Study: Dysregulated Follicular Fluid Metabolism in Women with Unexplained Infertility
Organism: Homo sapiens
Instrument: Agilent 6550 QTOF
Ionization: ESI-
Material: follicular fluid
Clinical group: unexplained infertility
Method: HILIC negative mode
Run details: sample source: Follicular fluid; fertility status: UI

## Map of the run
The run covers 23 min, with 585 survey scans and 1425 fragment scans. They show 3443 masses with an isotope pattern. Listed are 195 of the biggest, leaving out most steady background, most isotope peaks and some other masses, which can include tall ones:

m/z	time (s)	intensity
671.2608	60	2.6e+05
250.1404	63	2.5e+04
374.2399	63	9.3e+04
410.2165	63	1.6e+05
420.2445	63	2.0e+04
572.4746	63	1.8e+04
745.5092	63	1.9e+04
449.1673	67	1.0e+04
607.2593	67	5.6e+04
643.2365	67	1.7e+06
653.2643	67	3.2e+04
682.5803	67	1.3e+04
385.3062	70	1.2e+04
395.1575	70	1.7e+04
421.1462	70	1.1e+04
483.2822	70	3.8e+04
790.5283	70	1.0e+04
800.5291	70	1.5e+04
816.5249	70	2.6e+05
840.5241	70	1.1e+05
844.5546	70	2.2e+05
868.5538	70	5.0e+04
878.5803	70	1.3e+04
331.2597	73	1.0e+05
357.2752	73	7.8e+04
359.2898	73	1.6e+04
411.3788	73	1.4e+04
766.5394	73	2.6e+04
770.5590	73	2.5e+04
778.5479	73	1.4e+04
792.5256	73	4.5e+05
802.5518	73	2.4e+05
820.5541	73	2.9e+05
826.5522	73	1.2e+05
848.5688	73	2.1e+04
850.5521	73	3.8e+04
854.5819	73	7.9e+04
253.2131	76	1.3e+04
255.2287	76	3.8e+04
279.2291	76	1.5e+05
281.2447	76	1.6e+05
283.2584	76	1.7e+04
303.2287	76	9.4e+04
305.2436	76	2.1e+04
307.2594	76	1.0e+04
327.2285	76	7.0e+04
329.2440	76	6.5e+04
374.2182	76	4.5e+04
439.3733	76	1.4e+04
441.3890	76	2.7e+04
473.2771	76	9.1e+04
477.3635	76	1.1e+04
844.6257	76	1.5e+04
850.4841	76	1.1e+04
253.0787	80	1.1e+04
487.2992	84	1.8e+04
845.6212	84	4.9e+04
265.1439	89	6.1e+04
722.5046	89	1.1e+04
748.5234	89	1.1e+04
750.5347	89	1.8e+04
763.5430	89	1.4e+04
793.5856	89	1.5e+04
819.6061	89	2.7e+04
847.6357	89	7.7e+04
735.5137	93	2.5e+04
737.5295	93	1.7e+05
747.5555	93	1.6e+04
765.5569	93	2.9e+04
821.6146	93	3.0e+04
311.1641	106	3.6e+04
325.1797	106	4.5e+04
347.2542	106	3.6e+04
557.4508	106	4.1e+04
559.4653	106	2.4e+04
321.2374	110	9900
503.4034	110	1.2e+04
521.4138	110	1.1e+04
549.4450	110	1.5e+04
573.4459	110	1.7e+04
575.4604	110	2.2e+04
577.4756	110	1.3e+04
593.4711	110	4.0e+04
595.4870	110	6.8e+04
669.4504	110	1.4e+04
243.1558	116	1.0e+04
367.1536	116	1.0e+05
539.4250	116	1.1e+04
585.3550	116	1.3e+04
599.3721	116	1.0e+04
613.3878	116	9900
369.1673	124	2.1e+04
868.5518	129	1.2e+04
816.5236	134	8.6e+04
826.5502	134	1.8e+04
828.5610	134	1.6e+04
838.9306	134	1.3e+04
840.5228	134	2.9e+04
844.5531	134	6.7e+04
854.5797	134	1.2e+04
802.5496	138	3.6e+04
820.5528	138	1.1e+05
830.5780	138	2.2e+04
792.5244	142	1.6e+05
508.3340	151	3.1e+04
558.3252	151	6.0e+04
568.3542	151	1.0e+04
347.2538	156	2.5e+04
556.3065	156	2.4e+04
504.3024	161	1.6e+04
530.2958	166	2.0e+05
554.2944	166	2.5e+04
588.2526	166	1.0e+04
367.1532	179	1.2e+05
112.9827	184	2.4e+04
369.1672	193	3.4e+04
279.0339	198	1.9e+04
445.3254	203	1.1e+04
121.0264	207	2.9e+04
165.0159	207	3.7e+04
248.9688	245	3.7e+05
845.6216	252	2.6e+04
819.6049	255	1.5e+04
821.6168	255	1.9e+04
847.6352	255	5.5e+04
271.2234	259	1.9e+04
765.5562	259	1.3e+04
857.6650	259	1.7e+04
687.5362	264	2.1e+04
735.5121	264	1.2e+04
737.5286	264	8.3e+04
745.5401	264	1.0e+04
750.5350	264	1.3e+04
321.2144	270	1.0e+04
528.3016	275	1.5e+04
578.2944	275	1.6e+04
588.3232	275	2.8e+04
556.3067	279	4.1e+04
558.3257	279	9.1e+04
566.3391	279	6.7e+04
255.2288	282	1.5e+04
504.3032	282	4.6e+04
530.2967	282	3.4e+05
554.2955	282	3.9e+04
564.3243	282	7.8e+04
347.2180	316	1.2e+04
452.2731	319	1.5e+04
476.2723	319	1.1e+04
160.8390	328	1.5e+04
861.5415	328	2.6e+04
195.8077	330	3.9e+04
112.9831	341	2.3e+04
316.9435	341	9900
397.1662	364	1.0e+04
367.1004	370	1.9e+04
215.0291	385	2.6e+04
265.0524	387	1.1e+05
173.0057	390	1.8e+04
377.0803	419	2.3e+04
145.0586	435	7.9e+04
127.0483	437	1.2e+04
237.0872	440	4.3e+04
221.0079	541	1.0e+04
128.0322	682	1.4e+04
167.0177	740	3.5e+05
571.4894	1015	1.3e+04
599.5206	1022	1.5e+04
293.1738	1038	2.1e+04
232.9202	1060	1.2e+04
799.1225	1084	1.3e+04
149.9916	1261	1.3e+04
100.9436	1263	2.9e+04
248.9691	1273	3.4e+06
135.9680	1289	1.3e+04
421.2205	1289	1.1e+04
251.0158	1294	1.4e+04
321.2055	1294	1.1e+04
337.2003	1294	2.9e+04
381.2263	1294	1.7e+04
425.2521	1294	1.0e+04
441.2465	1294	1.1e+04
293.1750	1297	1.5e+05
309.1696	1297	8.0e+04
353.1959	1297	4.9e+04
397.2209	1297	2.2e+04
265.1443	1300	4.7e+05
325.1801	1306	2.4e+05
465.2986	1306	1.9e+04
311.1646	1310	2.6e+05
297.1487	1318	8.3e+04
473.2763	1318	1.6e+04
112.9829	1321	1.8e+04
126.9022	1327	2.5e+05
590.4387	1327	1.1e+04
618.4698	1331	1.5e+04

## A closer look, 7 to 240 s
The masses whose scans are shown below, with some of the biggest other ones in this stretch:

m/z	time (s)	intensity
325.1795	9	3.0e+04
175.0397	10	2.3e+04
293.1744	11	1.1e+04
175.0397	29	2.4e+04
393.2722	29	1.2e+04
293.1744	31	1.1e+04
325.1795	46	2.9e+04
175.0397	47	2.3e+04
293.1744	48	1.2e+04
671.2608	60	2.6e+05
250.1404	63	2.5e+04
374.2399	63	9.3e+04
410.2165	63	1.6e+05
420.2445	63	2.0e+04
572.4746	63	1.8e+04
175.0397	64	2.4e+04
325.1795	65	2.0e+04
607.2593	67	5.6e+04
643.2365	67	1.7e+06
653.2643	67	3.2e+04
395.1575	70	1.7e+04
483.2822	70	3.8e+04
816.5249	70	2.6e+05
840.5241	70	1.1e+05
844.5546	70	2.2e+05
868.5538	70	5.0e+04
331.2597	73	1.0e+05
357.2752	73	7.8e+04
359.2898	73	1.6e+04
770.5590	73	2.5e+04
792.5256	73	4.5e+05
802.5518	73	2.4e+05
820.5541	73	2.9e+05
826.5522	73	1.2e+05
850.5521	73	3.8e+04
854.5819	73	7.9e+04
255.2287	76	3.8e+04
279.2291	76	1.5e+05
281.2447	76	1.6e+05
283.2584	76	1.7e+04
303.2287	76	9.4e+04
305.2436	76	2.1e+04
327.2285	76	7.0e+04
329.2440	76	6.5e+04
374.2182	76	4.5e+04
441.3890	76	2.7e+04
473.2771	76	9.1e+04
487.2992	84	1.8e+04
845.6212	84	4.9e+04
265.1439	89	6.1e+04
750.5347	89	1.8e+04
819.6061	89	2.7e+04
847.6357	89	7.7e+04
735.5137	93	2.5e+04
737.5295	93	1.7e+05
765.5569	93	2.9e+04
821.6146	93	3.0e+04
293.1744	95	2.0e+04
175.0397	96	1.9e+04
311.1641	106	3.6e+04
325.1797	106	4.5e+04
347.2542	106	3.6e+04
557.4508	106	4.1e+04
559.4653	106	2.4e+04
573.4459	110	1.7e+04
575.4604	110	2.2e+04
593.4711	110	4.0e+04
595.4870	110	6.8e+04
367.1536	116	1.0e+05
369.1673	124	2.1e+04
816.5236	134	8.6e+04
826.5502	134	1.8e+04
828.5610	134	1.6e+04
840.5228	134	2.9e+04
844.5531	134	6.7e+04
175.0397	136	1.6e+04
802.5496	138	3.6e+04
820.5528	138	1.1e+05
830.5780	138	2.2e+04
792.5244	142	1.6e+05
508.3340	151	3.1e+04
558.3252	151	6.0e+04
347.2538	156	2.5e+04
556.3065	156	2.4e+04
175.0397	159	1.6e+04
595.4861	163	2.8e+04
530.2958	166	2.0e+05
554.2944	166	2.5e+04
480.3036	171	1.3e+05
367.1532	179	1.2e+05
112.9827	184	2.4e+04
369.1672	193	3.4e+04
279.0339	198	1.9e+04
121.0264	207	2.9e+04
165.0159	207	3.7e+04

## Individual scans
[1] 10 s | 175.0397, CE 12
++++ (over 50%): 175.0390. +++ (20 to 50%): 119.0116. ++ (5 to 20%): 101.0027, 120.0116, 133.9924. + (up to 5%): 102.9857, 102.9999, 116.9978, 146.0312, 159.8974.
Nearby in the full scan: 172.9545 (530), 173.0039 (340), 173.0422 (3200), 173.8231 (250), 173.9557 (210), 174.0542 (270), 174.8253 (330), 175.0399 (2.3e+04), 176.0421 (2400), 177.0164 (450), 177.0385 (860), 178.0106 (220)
Composition C10H7O3-; not identified further. A better scan would help confirm this.

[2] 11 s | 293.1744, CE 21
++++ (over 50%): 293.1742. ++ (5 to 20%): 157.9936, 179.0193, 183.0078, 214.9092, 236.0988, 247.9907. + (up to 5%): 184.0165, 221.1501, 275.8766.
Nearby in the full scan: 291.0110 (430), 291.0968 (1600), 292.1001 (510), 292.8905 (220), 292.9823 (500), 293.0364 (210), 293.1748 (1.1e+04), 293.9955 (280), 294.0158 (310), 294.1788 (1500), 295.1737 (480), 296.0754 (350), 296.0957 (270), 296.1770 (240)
Best ion formula, uncertain: C17H25O4-. A better scan would help confirm this.

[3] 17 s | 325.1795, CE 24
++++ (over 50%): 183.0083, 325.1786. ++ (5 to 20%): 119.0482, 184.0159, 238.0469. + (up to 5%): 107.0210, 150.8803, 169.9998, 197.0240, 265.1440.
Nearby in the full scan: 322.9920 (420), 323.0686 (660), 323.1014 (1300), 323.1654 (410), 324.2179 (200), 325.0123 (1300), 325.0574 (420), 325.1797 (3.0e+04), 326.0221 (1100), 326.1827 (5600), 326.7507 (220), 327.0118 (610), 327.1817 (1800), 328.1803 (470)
Tentative formulas, best first: C21H25O3- 0.52. Top candidate: [M-H]- of C21H26O3.

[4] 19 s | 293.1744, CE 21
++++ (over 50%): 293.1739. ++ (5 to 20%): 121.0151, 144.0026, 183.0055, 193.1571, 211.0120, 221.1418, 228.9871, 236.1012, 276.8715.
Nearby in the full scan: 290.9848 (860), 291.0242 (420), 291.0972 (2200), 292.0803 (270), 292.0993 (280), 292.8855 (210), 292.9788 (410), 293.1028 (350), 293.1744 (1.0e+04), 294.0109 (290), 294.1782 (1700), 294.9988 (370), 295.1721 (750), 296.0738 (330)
Best ion formula, uncertain: C17H25O4-.

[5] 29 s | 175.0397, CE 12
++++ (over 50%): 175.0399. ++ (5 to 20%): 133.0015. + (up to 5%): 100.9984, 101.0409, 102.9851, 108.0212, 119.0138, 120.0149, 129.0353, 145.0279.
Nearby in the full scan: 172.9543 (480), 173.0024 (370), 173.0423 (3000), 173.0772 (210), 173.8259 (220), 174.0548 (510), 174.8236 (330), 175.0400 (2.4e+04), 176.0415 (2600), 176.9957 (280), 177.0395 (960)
Best ion formula, uncertain: C10H7O3-. A better scan would help confirm this.

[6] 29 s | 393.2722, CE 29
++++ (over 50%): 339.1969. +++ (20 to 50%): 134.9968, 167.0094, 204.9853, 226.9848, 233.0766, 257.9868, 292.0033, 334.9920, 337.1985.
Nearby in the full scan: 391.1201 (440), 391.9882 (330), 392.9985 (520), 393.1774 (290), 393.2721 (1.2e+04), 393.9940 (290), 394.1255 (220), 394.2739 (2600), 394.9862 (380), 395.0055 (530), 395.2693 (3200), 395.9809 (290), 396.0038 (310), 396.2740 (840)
Unknown.

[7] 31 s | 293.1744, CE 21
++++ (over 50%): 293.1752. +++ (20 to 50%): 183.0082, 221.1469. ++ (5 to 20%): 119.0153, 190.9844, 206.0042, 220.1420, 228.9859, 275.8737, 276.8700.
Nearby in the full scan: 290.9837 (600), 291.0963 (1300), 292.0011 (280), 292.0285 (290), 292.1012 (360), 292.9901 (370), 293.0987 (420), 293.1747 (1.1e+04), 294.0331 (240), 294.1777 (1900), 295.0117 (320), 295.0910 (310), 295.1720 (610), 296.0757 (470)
Best ion formula, uncertain: C17H25O4-. Much of the strong signal is not assigned to this ion.

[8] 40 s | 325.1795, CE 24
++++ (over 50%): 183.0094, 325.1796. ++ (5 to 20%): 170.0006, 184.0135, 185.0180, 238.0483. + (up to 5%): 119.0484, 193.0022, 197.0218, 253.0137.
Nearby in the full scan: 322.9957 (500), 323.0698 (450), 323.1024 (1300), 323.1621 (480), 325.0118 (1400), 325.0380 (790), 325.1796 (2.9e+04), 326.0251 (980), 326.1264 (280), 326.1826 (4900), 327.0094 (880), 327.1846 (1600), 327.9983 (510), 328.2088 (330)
Likely iron adduct ion: FeC12H33N2O4-.

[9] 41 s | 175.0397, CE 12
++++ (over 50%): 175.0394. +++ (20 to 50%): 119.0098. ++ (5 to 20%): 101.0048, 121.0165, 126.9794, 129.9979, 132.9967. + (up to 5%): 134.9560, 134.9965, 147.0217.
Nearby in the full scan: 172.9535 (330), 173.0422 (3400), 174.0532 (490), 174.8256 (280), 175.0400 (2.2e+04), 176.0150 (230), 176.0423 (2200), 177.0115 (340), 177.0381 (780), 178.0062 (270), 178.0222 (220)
Likely calcium adduct ion: CaC4H11N2O3-. A better scan would help confirm this.

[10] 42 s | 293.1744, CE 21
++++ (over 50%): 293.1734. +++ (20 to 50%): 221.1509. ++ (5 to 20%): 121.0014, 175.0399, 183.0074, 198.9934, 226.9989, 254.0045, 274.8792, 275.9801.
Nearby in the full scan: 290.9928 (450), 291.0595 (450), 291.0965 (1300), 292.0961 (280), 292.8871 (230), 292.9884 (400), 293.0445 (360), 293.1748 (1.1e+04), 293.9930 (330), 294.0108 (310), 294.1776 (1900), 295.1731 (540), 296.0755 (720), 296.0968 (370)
Best ion formula, uncertain: C17H25O4-.

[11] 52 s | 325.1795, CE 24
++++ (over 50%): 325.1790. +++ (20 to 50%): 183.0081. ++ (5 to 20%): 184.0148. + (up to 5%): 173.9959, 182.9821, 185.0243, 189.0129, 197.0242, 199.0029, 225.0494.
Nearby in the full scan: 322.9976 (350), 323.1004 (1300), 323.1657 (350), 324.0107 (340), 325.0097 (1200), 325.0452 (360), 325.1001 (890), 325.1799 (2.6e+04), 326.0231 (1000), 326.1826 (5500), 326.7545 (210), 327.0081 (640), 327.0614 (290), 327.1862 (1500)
Tentative formulas, best first: C21H25O3- 0.55. Top candidate: [M-H]- of C21H26O3.

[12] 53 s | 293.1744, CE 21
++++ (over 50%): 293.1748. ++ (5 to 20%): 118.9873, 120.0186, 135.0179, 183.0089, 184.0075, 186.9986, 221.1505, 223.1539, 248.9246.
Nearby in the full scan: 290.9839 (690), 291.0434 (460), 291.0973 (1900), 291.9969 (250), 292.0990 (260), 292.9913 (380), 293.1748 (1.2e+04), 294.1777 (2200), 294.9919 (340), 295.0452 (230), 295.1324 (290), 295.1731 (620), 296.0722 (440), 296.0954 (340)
Best ion formula, uncertain: C17H25O4-.

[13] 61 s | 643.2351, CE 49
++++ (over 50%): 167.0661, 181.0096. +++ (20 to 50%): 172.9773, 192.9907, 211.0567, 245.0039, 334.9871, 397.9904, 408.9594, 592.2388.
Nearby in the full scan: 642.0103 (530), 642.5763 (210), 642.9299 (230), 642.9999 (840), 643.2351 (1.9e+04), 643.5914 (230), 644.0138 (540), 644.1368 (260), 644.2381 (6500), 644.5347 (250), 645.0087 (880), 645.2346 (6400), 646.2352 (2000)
Tentatively Reserpine, COC(=O)C1C2CC3c4[nH]c5cc(OC)ccc5c4CCN3CC2CC(OC(=O)c2cc(OC)c(OC)c(OC)c2)C1OC (C33H40N2O9, [M+Cl]-). A better scan would help confirm this.
Chance of each structure for C33H40N2O9 [M+Cl]-: Reserpine, COC(=O)C1C2CC3c4[nH]c5cc(OC)ccc5c4CCN3CC2CC(OC(=O)c2cc(OC)c(OC)c(OC)c2)C1OC, p=0.51; Methoserpidine, COC(=O)C1C2CC3c4[nH]c5ccc(OC)cc5c4CCN3CC2CC(OC(=O)c2cc(OC)c(OC)c(OC)c2)C1OC, p=0.14; not listed, p=0.35

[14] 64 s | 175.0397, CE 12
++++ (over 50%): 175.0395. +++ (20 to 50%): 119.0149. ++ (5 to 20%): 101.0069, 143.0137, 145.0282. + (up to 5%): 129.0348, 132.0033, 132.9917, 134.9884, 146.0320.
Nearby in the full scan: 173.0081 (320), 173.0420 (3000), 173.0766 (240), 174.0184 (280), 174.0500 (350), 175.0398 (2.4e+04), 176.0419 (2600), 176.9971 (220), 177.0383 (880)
Likely calcium adduct ion: CaC5H10N3Na-.

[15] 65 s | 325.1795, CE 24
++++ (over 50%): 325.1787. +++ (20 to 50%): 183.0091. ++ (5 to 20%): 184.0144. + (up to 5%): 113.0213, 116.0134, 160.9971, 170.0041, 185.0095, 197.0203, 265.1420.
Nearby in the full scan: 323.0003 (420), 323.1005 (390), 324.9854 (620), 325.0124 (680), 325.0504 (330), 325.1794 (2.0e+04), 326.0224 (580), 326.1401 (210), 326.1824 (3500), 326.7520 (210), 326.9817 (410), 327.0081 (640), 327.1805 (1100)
Likely iron adduct ion: FeC12H33N2O4-.

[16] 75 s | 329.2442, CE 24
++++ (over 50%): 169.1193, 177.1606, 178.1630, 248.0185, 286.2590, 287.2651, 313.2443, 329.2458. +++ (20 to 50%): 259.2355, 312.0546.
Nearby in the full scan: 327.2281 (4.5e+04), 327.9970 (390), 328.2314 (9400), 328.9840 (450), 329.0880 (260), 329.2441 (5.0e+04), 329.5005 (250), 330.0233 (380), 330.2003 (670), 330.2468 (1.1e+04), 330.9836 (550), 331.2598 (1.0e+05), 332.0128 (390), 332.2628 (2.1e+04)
No confident match or formula.

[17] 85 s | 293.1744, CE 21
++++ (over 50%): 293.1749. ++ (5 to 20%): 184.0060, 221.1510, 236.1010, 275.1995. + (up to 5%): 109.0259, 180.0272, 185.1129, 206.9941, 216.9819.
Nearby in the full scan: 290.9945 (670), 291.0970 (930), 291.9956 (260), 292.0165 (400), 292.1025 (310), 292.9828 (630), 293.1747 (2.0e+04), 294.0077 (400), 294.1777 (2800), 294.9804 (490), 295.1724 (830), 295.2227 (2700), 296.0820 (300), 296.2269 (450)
Best ion formula, uncertain: C17H25O4-.

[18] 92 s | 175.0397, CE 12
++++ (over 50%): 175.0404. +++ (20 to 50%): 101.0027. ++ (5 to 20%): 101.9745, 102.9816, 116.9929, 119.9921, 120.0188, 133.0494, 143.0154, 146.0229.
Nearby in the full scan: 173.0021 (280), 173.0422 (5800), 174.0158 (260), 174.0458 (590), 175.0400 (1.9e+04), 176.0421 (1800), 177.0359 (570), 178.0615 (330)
No annotation.

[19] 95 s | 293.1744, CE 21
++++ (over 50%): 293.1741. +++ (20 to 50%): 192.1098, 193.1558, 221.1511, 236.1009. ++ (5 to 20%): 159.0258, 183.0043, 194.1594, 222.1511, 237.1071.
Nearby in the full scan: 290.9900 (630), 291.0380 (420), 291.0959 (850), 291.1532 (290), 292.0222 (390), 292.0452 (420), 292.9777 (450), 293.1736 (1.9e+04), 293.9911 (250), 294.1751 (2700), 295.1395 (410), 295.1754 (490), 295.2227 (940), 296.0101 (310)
Best ion formula, uncertain: C17H25O4-. Much of the strong signal is not assigned to this ion.

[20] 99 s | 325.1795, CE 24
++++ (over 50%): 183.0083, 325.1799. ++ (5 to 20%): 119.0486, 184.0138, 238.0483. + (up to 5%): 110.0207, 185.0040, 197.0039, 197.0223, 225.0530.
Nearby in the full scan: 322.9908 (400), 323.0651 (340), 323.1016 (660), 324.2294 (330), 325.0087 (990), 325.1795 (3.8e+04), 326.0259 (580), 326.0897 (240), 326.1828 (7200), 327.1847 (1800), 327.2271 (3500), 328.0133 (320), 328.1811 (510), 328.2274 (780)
Best ion formula, uncertain: C21H25O3-. A better scan would help confirm this.

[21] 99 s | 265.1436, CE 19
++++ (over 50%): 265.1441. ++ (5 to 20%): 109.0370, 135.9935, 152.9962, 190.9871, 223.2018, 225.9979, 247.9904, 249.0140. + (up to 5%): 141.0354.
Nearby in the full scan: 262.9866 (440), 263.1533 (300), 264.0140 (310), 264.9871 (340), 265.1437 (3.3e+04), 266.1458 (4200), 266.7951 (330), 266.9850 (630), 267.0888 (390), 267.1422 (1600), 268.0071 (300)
Best ion formula, uncertain: C15H21O4-. A better scan would help confirm this.

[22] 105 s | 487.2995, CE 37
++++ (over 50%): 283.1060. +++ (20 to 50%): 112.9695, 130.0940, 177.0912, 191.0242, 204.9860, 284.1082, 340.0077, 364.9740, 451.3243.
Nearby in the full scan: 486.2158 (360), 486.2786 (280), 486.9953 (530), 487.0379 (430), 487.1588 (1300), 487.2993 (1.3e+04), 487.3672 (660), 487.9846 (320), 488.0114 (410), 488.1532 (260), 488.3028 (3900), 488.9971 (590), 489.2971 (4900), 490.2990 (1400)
Mass differences fit HCl to 451.3243.

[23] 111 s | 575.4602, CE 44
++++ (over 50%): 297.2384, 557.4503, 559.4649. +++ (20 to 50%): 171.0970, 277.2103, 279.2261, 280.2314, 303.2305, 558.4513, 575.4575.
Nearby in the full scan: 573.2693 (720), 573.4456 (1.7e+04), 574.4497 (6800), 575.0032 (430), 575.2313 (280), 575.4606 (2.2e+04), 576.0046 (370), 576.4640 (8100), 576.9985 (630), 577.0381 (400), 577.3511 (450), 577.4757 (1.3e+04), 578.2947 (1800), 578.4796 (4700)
Mass differences fit H2O to 557.4503.

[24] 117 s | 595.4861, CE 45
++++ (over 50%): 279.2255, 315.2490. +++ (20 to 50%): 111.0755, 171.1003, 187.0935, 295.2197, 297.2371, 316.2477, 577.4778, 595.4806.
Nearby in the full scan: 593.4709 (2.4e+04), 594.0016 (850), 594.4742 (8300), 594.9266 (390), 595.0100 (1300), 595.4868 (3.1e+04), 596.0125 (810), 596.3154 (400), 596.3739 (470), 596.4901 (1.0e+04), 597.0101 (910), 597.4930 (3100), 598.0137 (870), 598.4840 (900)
No annotation.

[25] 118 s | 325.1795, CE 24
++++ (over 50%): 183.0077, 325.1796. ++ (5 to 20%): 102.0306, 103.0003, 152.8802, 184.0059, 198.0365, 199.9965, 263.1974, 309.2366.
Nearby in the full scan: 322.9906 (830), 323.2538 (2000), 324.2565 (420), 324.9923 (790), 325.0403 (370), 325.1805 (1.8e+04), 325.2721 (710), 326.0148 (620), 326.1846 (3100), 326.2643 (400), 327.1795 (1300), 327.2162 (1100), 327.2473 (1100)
Tentative formulas, best first: C21H25O3- 0.15.

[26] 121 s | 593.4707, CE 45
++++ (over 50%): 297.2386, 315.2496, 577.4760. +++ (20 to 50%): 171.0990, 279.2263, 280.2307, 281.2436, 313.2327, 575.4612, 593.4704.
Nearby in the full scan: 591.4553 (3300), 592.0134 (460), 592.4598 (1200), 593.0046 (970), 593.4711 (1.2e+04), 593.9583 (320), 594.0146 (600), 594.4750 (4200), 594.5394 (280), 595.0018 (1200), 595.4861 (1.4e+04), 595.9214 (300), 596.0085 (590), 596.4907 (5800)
Mass differences fit H2O to 575.4612.

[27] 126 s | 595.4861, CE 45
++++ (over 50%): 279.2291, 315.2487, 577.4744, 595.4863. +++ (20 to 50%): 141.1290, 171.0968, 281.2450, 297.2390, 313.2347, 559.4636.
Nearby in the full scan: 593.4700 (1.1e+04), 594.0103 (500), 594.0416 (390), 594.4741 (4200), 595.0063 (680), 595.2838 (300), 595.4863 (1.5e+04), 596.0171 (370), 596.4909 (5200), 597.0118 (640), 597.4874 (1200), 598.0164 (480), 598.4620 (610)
Mass differences fit H2O to 577.4744, 2 H2O to 559.4636.

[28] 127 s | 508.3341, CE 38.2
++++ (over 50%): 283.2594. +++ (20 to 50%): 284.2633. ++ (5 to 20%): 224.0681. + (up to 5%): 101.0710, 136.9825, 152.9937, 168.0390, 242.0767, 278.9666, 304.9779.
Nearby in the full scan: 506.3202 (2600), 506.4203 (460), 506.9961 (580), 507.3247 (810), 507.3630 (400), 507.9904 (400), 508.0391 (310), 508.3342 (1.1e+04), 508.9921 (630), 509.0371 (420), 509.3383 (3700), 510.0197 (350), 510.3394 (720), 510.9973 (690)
Best ion formula, uncertain: C25H51NO7P-. A better scan would help confirm this.

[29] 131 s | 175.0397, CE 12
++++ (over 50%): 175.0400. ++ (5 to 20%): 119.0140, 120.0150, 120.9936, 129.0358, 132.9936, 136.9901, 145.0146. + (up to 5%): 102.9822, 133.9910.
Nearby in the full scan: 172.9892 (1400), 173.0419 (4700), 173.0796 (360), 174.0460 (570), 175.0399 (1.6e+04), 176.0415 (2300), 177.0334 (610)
Best ion formula, uncertain: C10H7O3-. A better scan would help confirm this.

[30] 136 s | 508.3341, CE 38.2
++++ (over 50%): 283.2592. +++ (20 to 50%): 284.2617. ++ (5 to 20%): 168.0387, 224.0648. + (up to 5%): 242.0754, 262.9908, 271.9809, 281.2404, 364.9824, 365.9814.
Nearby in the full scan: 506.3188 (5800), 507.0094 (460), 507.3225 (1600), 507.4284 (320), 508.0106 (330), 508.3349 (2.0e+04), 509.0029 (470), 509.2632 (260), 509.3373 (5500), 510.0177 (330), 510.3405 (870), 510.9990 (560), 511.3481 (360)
Best ion formula, uncertain: C25H51NO7P-. A better scan would help confirm this.

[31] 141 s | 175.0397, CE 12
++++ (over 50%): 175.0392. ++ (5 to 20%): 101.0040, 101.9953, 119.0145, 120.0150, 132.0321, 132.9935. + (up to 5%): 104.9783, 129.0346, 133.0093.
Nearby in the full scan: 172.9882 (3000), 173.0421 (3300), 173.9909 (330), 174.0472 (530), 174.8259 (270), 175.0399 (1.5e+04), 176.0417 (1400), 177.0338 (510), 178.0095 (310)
Best ion formula, uncertain: C10H7O3-. A better scan would help confirm this.

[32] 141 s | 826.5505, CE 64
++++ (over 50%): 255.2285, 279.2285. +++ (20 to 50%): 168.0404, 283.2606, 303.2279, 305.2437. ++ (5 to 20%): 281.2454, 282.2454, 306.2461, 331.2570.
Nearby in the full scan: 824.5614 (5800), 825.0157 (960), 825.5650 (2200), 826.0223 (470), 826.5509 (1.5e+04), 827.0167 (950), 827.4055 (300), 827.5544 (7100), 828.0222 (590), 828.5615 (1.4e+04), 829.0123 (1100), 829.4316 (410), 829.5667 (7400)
Composition C45H81NO10P-; not identified further. Much of the strong signal is not assigned to this ion.

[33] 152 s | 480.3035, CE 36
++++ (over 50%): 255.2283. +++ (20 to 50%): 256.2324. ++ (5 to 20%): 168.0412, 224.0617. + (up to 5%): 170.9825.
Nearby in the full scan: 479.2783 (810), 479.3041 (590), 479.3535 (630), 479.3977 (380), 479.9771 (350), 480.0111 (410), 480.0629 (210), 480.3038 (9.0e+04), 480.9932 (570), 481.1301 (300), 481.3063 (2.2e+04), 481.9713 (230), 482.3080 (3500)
Best ion formula, uncertain: C23H47NO7P-. Much of the strong signal is not assigned to this ion.

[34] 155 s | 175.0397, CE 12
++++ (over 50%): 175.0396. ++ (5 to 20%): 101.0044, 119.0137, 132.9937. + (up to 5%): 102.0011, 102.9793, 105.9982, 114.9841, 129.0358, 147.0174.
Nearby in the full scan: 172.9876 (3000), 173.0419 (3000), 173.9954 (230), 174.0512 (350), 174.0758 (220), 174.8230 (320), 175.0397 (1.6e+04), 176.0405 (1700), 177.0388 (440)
Best ion formula, uncertain: C10H7O3-. A better scan would help confirm this.

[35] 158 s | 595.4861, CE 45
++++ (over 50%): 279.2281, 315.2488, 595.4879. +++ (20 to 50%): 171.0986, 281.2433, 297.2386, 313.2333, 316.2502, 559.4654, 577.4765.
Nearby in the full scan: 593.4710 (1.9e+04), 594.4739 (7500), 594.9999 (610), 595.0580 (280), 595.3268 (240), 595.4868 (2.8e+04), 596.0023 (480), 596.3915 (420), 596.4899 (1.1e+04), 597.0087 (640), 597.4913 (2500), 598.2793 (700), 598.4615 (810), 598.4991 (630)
Mass differences fit H2O to 577.4765, 2 H2O to 559.4654.

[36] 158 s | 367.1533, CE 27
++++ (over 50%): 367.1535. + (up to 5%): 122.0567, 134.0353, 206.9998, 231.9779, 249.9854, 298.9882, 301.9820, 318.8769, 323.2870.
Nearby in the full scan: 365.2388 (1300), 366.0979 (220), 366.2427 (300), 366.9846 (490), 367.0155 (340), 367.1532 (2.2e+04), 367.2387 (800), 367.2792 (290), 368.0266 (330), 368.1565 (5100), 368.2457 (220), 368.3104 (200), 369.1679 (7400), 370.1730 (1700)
No annotation.

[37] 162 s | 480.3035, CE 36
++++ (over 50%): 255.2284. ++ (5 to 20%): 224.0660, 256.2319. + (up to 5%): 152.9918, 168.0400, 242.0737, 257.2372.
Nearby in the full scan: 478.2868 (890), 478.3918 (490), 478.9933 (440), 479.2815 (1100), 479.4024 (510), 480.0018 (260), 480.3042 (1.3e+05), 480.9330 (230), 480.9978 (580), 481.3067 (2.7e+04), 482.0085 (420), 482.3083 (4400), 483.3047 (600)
Best ion formula, uncertain: C23H47NO7P-. Much of the strong signal is not assigned to this ion.

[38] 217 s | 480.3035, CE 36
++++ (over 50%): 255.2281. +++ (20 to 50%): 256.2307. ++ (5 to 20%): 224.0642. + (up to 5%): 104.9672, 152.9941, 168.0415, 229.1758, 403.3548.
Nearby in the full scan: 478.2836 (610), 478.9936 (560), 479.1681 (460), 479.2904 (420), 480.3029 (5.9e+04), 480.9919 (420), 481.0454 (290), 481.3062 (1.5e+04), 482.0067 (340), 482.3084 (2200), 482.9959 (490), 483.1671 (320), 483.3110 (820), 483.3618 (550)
Best ion formula, uncertain: C23H47NO7P-. Much of the strong signal is not assigned to this ion.

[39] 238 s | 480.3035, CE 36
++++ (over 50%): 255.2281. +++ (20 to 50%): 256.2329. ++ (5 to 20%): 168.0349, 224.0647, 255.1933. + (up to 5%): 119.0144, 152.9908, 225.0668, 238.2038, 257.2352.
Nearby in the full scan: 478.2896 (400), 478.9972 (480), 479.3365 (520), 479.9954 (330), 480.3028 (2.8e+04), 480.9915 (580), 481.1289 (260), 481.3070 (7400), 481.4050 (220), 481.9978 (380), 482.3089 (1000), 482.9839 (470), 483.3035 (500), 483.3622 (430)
Best ion formula, uncertain: C23H47NO7P-. Much of the strong signal is not assigned to this ion.

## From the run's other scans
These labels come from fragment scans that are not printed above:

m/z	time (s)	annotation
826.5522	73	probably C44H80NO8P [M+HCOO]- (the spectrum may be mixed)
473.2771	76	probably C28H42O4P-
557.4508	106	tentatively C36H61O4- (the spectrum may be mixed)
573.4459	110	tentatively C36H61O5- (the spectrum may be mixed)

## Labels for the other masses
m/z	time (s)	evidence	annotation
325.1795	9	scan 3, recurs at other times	unlabelled (perhaps background, or a peak's tail)
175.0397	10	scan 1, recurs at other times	probably C10H7O3- (perhaps background, or a peak's tail)
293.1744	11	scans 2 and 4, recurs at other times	tentatively C17H25O4- (perhaps background, or a peak's tail)
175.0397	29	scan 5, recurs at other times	tentatively C10H7O3- (perhaps background, or a peak's tail)
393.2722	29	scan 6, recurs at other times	unlabelled (perhaps background, or a peak's tail)
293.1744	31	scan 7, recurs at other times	tentatively C17H25O4- (the spectrum may be mixed) (perhaps background, or a peak's tail)
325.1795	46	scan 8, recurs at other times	probably an iron adduct ion (perhaps background, or a peak's tail)
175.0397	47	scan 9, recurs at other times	probably a calcium adduct ion (perhaps background, or a peak's tail)
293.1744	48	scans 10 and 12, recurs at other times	tentatively C17H25O4- (perhaps background, or a peak's tail)
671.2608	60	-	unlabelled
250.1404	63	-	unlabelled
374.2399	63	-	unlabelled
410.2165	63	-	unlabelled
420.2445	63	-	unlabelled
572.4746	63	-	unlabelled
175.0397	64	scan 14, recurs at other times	probably a calcium adduct ion (perhaps background, or a peak's tail)
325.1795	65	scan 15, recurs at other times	probably an iron adduct ion (perhaps background, or a peak's tail)
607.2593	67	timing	probably [M-H]- of the molecule that gives 643.2365 (tentatively Reserpine), often an added standard
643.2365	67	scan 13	tentatively Reserpine, C33H40N2O9 [M+Cl]-, often an added standard
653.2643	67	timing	probably [M+HCOO]- of the molecule that gives 643.2365 (tentatively Reserpine), often an added standard
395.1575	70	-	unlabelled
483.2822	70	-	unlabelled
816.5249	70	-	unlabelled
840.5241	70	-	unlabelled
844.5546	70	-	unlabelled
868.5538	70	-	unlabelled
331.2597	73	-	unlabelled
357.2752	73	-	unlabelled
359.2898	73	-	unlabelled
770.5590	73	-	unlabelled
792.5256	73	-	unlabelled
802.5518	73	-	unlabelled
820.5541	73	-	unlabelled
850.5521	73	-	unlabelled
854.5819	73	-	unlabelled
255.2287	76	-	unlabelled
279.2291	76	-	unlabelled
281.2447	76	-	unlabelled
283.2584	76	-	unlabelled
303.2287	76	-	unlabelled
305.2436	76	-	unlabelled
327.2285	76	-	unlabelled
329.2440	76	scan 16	unlabelled
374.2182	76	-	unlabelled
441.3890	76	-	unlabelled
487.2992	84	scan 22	unlabelled
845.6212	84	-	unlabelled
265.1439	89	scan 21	tentatively C15H21O4-
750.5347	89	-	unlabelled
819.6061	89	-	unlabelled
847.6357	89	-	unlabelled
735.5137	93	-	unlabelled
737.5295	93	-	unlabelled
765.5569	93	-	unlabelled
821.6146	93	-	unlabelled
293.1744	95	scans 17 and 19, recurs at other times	tentatively C17H25O4- (perhaps background, or a peak's tail)
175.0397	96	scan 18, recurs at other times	unlabelled (perhaps background, or a peak's tail)
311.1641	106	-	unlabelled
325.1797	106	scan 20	tentatively C21H25O3-
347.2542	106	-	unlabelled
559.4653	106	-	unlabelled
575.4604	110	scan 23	unlabelled
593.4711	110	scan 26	unlabelled
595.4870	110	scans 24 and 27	unlabelled
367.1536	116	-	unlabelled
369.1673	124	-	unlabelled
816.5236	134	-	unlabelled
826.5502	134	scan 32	probably C45H81NO10P- (the spectrum may be mixed)
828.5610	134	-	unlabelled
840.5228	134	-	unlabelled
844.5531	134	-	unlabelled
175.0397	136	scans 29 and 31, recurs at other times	tentatively C10H7O3- (perhaps background, or a peak's tail)
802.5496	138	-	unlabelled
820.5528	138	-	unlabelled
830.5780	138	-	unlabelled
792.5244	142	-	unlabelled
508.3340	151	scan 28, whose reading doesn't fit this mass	unlabelled
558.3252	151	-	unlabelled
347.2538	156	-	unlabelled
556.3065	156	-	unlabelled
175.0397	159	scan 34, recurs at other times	tentatively C10H7O3- (perhaps background, or a peak's tail)
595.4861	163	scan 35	unlabelled
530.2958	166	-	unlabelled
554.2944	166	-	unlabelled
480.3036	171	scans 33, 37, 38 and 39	tentatively C23H47NO7P- (the spectrum may be mixed)
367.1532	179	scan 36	unlabelled
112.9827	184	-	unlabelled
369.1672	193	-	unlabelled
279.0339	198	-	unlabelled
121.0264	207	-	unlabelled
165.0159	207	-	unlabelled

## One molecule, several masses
- At 67 s, 3 masses probably come from one molecule, tentatively Reserpine (C33H40N2O9), often an added standard: 643.2365 [M+Cl]-, 607.2593 [M-H]- and 653.2643 [M+HCOO]-.